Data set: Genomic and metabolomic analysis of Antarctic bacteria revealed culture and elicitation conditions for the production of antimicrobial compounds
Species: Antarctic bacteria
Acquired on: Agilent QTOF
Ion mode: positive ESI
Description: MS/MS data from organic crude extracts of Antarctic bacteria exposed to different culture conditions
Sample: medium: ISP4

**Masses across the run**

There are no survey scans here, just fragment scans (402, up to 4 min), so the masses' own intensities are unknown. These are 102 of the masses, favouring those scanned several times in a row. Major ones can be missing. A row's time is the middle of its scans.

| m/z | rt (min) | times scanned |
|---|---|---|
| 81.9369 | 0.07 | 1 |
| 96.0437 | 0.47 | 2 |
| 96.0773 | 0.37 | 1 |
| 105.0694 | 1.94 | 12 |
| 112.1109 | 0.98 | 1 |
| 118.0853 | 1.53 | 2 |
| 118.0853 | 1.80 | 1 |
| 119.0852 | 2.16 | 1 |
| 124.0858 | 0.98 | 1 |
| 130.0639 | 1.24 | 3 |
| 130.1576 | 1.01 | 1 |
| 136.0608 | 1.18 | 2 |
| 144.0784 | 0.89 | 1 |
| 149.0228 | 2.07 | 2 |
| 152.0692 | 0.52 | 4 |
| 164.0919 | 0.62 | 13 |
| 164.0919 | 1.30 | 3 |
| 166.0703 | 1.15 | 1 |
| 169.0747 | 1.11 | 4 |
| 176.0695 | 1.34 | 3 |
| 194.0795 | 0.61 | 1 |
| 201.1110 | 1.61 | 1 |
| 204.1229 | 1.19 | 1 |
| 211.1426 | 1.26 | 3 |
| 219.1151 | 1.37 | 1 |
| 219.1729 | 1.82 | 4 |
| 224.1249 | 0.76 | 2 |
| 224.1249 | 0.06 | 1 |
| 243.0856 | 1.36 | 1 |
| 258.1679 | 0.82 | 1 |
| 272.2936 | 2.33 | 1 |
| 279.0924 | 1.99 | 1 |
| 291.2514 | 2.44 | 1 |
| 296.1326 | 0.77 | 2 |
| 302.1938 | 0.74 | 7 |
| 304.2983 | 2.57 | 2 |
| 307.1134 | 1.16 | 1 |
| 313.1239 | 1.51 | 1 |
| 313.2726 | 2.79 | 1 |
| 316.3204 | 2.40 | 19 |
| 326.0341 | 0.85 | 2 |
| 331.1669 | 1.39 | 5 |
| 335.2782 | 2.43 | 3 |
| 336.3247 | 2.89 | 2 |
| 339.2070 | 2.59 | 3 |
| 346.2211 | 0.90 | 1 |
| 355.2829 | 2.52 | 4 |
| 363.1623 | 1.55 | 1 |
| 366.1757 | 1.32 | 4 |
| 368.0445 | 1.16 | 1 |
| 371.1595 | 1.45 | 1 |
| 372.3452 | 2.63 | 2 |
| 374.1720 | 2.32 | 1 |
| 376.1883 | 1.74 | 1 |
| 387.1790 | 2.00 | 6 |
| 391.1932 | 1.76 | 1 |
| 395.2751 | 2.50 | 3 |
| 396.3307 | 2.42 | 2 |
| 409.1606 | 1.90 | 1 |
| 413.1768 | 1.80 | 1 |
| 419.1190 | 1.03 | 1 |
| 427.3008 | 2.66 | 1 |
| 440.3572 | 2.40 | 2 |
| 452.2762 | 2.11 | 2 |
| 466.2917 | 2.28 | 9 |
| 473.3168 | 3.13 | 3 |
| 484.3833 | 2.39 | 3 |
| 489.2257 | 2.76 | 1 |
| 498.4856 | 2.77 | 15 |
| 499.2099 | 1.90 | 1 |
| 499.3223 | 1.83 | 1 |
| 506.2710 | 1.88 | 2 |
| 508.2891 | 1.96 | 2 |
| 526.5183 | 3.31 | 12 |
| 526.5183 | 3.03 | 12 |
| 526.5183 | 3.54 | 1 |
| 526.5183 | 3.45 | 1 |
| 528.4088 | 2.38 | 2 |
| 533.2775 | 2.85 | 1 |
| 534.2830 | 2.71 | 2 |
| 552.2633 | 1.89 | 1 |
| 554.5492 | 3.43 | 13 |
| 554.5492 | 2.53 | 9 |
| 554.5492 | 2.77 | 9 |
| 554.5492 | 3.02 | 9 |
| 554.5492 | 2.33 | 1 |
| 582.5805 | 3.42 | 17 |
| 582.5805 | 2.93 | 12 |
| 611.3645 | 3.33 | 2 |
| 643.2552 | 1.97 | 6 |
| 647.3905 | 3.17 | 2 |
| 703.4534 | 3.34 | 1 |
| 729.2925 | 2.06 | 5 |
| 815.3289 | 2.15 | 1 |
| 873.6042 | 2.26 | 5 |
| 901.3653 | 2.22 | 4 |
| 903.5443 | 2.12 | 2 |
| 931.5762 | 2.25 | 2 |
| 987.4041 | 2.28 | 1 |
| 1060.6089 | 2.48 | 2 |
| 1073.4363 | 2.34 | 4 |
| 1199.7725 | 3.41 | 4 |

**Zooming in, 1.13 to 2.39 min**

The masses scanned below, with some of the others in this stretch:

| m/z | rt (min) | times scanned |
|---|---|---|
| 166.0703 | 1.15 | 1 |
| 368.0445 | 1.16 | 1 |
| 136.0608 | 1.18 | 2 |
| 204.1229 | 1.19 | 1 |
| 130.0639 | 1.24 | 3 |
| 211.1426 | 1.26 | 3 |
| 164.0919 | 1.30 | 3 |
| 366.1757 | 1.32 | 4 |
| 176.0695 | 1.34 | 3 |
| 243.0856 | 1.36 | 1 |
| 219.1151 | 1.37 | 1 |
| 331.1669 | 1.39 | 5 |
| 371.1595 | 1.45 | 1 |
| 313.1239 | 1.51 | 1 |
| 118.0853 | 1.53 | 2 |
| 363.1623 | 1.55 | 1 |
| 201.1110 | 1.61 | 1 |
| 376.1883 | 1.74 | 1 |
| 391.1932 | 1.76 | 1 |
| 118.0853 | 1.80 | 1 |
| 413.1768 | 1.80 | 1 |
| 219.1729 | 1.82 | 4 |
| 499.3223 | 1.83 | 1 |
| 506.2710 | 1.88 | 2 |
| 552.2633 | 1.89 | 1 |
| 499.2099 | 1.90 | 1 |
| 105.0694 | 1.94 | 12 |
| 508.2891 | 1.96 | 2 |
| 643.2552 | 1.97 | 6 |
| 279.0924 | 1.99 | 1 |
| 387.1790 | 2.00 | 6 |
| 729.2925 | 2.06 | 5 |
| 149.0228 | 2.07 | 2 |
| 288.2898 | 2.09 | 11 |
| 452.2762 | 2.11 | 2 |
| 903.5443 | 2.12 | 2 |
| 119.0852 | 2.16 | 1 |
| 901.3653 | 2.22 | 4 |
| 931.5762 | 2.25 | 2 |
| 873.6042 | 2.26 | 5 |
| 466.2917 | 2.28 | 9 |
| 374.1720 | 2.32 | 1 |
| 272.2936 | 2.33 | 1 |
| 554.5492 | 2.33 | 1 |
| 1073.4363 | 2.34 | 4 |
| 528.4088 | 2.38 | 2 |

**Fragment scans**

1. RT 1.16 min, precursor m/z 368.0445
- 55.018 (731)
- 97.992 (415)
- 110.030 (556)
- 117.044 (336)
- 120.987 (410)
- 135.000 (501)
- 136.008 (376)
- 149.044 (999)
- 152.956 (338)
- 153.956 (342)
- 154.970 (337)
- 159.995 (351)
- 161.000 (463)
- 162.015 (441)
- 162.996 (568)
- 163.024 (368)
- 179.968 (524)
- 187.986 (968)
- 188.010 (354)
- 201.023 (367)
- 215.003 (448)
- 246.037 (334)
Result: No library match. No confident formula. By mass alone: 55.018 C3H3O+.

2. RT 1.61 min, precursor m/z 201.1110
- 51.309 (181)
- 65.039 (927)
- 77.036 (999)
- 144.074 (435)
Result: Ion formula probably C10H17O4+. Another ion of the same compound would help confirm this. Much of the strong signal is not assigned to this ion.

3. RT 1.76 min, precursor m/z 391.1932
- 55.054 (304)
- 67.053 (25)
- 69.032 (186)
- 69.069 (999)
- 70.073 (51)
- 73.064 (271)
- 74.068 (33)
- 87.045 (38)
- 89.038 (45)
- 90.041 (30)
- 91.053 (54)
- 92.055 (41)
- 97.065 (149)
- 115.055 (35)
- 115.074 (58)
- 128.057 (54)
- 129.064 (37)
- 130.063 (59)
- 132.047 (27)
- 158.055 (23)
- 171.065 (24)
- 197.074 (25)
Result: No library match. No confident formula. By mass alone: 69.069 C5H9+, 55.054 C4H7+.

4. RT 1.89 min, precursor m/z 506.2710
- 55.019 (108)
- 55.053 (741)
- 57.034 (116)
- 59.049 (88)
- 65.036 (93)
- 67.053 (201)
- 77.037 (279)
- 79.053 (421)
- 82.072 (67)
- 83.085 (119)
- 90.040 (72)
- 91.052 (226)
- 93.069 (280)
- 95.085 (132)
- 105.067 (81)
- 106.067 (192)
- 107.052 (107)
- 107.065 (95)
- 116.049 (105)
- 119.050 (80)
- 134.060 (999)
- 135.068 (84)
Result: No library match. No confident formula. By mass alone: 83.085 C6H11+, 59.049 C3H7O+, 57.034 C3H5O+, 55.053 C4H7+, 55.019 C3H3O+.

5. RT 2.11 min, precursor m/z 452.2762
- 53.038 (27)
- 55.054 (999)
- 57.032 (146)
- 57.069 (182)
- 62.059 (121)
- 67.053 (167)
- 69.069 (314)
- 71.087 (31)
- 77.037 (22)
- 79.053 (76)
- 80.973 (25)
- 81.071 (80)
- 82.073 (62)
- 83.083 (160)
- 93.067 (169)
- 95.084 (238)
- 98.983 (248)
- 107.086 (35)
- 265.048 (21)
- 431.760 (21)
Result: Likely formula C21H42NO7P ([M+H]+, ion C21H43NO7P+). Estimated probability 0.75. Likely class: Glycerophospholipids.
Peak assignments: 98.983 H4O4P+ | 95.084 C7H11+ | 79.053 C6H7+ | 69.069 C5H9+ | 67.053 C5H7+ | 62.059 C2H8NO+ | 57.069 C4H9+ | 57.032 C3H5O+ | 55.054 C4H7+

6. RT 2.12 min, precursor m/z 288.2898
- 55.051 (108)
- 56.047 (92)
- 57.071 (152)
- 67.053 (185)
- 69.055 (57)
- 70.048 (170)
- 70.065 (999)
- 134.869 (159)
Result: Ion formula probably C17H38NO2+. Estimated probability 0.85. Likely class: Fatty Acyls.
Peak assignments: 67.053 C5H7+

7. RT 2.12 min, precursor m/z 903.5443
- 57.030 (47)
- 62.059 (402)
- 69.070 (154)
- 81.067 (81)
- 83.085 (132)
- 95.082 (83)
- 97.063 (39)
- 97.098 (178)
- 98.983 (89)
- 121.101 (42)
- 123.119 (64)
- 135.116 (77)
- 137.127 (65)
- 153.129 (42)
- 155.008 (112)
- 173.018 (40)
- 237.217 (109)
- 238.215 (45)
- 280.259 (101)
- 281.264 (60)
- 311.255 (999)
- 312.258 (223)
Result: A weak lead: LPE 16:1, C21H42NO7P, [2M+H]+. Another ion of the same compound would help confirm this. Estimated probability 0.55.
Peak assignments: 311.255 C19H35O3+ | 238.215 C15H28NO+ | 155.008 C5H3N2O4+ | 135.116 C10H15+ | 121.101 C9H13+ | 98.983 H4O4P+ | 83.085 C6H11+ | 69.070 C5H9+ | 62.059 C2H8NO+

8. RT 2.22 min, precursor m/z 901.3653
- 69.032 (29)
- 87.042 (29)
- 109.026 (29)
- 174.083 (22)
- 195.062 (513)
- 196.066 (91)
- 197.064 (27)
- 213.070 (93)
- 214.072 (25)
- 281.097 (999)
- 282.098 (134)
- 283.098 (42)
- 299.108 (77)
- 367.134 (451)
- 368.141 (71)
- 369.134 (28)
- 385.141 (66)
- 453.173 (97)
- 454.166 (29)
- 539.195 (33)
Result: Likely CC(O)CC(=O)OC(C)CC(=O)OC(C)CC(=O)OC(C)CC(=O)OC(C)CC(=O)OC(C)CC(=O)OC(C)CC(=O)OC(C)CC(=O)OC(C)CC(=O)OC(C)CC(=O)O (C40H62O21, [M+Na]+). Estimated probability 0.74. Likely class: Carboxylic acids and derivatives.
Ranked candidates for C40H62O21 [M+Na]+: 0.74 CC(O)CC(=O)OC(C)CC(=O)OC(C)CC(=O)OC(C)CC(=O)OC(C)CC(=O)OC(C)CC(=O)OC(C)CC(=O)OC(C)CC(=O)OC(C)CC(=O)OC(C)CC(=O)O | 0.26 none of these
Peak assignments: 283.098 C17H15O4+ | 213.070 C17H9+ | 195.062 C8H12NaO4+

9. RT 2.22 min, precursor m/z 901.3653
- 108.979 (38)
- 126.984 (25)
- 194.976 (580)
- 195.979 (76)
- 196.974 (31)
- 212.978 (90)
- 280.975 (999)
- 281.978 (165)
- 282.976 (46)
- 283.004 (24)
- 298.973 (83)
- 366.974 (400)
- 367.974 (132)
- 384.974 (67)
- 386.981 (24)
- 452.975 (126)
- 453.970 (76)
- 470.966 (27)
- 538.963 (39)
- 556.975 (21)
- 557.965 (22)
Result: Likely CC(O)CC(=O)OC(C)CC(=O)OC(C)CC(=O)OC(C)CC(=O)OC(C)CC(=O)OC(C)CC(=O)OC(C)CC(=O)OC(C)CC(=O)OC(C)CC(=O)OC(C)CC(=O)O (C40H62O21, [M+Na]+). Estimated probability 0.72. Likely class: Carboxylic acids and derivatives. A better scan would help confirm this.
Ranked candidates for C40H62O21 [M+Na]+: 0.72 CC(O)CC(=O)OC(C)CC(=O)OC(C)CC(=O)OC(C)CC(=O)OC(C)CC(=O)OC(C)CC(=O)OC(C)CC(=O)OC(C)CC(=O)OC(C)CC(=O)OC(C)CC(=O)O | 0.28 none of these

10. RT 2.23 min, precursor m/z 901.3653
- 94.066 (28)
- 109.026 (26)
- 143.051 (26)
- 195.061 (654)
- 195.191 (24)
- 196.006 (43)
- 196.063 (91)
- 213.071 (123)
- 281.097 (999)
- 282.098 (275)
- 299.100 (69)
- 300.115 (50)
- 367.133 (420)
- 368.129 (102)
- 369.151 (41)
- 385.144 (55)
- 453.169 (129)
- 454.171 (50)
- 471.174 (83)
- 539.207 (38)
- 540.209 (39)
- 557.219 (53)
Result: Likely CC(O)CC(=O)OC(C)CC(=O)OC(C)CC(=O)OC(C)CC(=O)OC(C)CC(=O)OC(C)CC(=O)OC(C)CC(=O)OC(C)CC(=O)OC(C)CC(=O)OC(C)CC(=O)O (C40H62O21, [M+Na]+). Estimated probability 0.74. Likely class: Carboxylic acids and derivatives.
Ranked candidates for C40H62O21 [M+Na]+: 0.74 CC(O)CC(=O)OC(C)CC(=O)OC(C)CC(=O)OC(C)CC(=O)OC(C)CC(=O)OC(C)CC(=O)OC(C)CC(=O)OC(C)CC(=O)OC(C)CC(=O)OC(C)CC(=O)O | 0.26 none of these
Peak assignments: 195.061 C8H12NaO4+

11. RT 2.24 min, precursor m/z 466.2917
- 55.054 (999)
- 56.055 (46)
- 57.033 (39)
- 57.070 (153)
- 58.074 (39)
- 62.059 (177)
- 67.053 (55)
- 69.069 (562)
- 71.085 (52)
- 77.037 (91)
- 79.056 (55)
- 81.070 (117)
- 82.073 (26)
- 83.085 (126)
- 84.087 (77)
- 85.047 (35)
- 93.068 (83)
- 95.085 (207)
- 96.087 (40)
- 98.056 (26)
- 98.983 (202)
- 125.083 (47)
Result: Likely formula C22H44NO7P ([M+H]+, ion C22H45NO7P+). Estimated probability 0.82. Likely class: Glycerophospholipids.
Peak assignments: 98.983 H4O4P+ | 95.085 C7H11+ | 93.068 C7H9+ | 83.085 C6H11+ | 81.070 C6H9+ | 77.037 C6H5+ | 71.085 C5H11+ | 69.069 C5H9+ | 67.053 C5H7+ | 62.059 C2H8NO+ | 57.070 C4H9+ | 55.054 C4H7+

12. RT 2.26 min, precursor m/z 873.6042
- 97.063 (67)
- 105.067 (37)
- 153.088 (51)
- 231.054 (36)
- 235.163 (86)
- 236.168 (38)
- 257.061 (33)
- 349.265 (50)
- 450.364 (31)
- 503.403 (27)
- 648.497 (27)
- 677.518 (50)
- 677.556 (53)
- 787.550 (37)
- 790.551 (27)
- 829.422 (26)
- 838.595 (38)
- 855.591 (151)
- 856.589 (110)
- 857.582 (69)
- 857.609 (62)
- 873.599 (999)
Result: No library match. No confident formula. Losses from the precursor: H2O to 855.591.

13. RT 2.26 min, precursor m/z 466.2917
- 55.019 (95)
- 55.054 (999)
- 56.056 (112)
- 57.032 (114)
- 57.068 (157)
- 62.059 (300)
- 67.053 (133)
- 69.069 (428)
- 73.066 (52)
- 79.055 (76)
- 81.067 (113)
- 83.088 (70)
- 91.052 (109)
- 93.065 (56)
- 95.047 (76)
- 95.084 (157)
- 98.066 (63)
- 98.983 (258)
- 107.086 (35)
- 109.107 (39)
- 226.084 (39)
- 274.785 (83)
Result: Likely formula C22H44NO7P ([M+H]+, ion C22H45NO7P+). Estimated probability 0.82. Likely class: Glycerophospholipids.
Peak assignments: 98.983 H4O4P+ | 95.084 C7H11+ | 79.055 C6H7+ | 69.069 C5H9+ | 67.053 C5H7+ | 62.059 C2H8NO+ | 57.068 C4H9+ | 57.032 C3H5O+ | 55.054 C4H7+

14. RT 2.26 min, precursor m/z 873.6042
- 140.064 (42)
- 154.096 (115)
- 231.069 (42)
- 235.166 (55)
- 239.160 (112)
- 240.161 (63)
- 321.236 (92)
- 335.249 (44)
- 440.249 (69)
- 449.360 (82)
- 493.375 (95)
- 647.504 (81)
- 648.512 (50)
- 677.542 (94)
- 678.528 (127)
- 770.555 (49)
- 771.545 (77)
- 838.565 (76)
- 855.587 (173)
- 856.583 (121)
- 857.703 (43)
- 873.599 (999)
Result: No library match. No confident formula. Losses from the precursor: NH3 to 856.583, H2O + NH3 to 838.565.

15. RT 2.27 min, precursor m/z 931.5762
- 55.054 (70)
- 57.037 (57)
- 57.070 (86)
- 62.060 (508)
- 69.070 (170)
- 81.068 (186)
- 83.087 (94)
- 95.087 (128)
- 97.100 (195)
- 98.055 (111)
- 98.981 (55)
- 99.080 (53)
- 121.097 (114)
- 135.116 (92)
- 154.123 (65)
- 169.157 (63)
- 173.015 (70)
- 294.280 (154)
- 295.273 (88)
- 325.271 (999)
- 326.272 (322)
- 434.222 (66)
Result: A weak lead: LPE 17:1, C22H44NO7P, [2M+H]+. Another ion of the same compound would help confirm this. Estimated probability 0.68.
Peak assignments: 325.271 C20H37O3+ | 295.273 C18H35N2O+ | 294.280 C19H36NO+ | 169.157 C11H21O+ | 154.123 C9H16NO+ | 135.116 C10H15+ | 121.097 C4H13N2O2+ | 99.080 C6H11O+ | 97.100 C7H13+ | 83.087 C6H11+ | 69.070 C5H9+ | 62.060 C2H8NO+ | 57.070 C4H9+ | 55.054 C4H7+

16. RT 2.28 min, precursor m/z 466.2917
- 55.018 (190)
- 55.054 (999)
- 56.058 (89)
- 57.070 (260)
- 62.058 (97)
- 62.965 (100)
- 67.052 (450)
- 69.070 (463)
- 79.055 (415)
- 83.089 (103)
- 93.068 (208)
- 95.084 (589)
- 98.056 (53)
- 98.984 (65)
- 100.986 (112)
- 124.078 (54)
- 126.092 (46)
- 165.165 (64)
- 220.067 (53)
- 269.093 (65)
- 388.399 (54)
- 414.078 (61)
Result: Ion formula probably C22H45NO7P+. Estimated probability 0.83. Likely class: Glycerophospholipids.
Peak assignments: 165.165 C12H21+ | 126.092 C7H12NO+ | 100.986 C3HO4+ | 98.984 H4O4P+ | 95.084 C7H11+ | 93.068 C7H9+ | 79.055 C6H7+ | 69.070 C5H9+ | 57.070 C4H9+ | 55.054 C4H7+ | 55.018 C3H3O+

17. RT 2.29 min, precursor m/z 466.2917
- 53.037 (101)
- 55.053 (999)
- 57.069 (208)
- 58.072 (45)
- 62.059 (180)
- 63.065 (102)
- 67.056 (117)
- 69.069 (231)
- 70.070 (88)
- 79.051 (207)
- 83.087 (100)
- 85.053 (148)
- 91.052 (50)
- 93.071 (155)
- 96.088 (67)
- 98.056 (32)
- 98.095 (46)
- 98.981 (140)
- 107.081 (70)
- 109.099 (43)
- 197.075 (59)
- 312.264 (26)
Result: Likely formula C22H44NO7P ([M+H]+, ion C22H45NO7P+). Estimated probability 0.79. Likely class: Glycerophospholipids.
Peak assignments: 98.095 C6H12N+ | 93.071 C7H9+ | 69.069 C5H9+ | 62.059 C2H8NO+ | 57.069 C4H9+ | 55.053 C4H7+ | 53.037 C4H5+

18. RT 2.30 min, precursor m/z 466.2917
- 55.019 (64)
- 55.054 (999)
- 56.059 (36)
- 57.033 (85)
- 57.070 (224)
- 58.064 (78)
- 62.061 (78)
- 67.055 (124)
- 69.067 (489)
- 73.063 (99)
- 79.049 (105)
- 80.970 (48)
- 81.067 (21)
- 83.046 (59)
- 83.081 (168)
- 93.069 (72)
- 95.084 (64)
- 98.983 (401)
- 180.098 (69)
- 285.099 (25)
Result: Ion formula probably C22H45NO7P+. Estimated probability 0.83. Likely class: Glycerophospholipids.
Peak assignments: 98.983 H4O4P+ | 95.084 C7H11+ | 93.069 C7H9+ | 67.055 C5H7+ | 62.061 C2H8NO+ | 58.064 C3H8N+ | 57.070 C4H9+ | 57.033 C3H5O+ | 55.054 C4H7+ | 55.019 C3H3O+

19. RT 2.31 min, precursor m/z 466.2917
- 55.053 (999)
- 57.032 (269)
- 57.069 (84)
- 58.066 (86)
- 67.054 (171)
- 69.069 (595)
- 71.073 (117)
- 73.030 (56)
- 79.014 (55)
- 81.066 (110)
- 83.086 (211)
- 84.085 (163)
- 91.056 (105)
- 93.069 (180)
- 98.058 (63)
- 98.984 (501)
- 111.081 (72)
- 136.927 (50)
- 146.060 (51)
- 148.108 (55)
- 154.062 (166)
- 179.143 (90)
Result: Likely formula C22H44NO7P ([M+H]+, ion C22H45NO7P+). Estimated probability 0.79. Likely class: Glycerophospholipids.
Peak assignments: 179.143 C12H19O+ | 154.062 C4H13NO3P+ | 146.060 C9H8NO+ | 111.081 C7H11O+ | 98.984 H4O4P+ | 93.069 C7H9+ | 83.086 C6H11+ | 73.030 C3H5O2+ | 69.069 C5H9+ | 67.054 C5H7+ | 58.066 C3H8N+ | 57.069 C4H9+ | 57.032 C3H5O+ | 55.053 C4H7+

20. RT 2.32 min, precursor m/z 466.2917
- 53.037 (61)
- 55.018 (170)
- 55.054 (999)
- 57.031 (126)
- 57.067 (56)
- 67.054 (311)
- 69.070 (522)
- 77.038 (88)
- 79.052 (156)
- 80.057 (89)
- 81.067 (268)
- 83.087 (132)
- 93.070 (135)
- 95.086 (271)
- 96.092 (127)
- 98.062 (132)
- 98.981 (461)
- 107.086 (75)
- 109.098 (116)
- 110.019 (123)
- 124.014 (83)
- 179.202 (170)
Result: Ion formula probably C22H45NO7P+. Estimated probability 0.83. Likely class: Glycerophospholipids.
Peak assignments: 124.014 C2H7NO3P+ | 107.086 C8H11+ | 95.086 C7H11+ | 93.070 C7H9+ | 77.038 C6H5+ | 69.070 C5H9+ | 67.054 C5H7+ | 55.054 C4H7+ | 55.018 C3H3O+

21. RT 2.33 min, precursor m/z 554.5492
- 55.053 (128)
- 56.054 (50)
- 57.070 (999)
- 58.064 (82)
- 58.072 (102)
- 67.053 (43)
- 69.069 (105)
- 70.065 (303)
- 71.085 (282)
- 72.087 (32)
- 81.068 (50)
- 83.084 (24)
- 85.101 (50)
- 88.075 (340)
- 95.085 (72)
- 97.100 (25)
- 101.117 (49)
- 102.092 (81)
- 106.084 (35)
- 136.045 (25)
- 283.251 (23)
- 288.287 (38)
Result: Ion formula probably C35H72NO3+. Estimated probability 0.88.
Peak assignments: 95.085 C7H11+ | 85.101 C6H13+ | 81.068 C6H9+ | 71.085 C5H11+ | 69.069 C5H9+ | 67.053 C5H7+ | 57.070 C4H9+ | 55.053 C4H7+

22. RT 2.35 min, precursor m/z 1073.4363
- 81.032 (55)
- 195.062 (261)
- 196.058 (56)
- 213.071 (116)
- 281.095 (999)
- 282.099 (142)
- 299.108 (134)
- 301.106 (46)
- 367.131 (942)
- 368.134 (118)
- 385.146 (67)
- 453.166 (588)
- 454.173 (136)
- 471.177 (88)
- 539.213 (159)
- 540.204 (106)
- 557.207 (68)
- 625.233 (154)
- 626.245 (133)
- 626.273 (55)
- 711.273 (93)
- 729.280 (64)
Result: Likely formula C48H74O25 ([M+Na]+, ion C48H74NaO25+). Estimated probability 0.90. Likely class: Carboxylic acids and derivatives.
Ranked candidates for C48H74O25 [M+Na]+: 0.22 CC(O)CC(=O)OC(C)CC(=O)OC(C)CC(=O)OC(C)CC(=O)OC(C)CC(=O)OC(C)CC(=O)OC(C)CC(=O)OC(C)CC(=O)OC(C)CC(=O)OC(C)CC(=O)OC(C)CC(=O)OC(C)CC(=O)O (in silico) | 0.78 none of these
Peak assignments: 195.062 C8H12NaO4+

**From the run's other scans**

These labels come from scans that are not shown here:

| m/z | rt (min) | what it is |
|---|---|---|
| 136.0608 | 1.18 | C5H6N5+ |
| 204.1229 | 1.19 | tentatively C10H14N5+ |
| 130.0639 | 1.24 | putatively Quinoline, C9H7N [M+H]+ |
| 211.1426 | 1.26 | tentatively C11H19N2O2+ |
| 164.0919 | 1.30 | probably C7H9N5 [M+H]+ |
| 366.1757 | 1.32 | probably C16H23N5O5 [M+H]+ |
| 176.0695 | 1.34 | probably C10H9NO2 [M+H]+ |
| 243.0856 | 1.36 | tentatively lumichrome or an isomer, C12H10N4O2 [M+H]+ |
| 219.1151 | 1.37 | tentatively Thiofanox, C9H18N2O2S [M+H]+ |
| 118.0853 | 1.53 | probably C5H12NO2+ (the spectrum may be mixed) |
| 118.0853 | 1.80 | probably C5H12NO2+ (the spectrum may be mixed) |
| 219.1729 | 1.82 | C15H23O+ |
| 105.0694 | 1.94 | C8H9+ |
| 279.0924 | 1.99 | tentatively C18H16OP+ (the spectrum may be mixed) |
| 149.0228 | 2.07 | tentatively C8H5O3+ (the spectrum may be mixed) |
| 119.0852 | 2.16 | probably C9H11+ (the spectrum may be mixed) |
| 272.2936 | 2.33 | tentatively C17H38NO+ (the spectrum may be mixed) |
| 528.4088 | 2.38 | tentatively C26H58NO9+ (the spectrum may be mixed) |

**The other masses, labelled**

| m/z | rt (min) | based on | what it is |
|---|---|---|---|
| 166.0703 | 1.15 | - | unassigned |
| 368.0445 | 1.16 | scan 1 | unassigned |
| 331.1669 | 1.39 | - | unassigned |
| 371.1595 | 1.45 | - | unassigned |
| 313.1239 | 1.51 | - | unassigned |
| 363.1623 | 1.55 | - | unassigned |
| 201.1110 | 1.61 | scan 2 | tentatively C10H17O4+ (the spectrum may be mixed) |
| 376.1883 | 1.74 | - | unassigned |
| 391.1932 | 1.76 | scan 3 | unassigned |
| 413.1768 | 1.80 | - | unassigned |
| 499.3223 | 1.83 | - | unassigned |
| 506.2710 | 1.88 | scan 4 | unassigned |
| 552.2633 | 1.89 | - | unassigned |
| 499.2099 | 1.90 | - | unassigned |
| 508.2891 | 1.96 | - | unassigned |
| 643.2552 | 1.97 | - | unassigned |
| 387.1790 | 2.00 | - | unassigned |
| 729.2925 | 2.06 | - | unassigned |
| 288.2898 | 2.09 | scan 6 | tentatively C17H38NO2+ |
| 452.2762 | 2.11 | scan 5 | probably C21H42NO7P [M+H]+ |
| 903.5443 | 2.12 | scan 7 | tentatively LPE 16:1, C21H42NO7P [2M+H]+ |
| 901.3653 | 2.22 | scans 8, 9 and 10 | likely CC(O)CC(=O)OC(C)CC(=O)OC(C)CC(=O)OC(C)CC(=O)OC(C)CC(=O)OC(C)CC(=O)OC(C)CC(=O)OC(C)CC(=O)OC(C)CC(=O)OC(C)CC(=O)O, C40H62O21 [M+Na]+ |
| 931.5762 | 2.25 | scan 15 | tentatively LPE 17:1, C22H44NO7P [2M+H]+ |
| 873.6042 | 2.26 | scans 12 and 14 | unassigned |
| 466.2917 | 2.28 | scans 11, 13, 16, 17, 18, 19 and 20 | probably C22H44NO7P [M+H]+ |
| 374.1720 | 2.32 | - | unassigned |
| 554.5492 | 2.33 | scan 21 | tentatively C35H72NO3+ |
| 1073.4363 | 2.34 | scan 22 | probably C48H74O25 [M+Na]+ |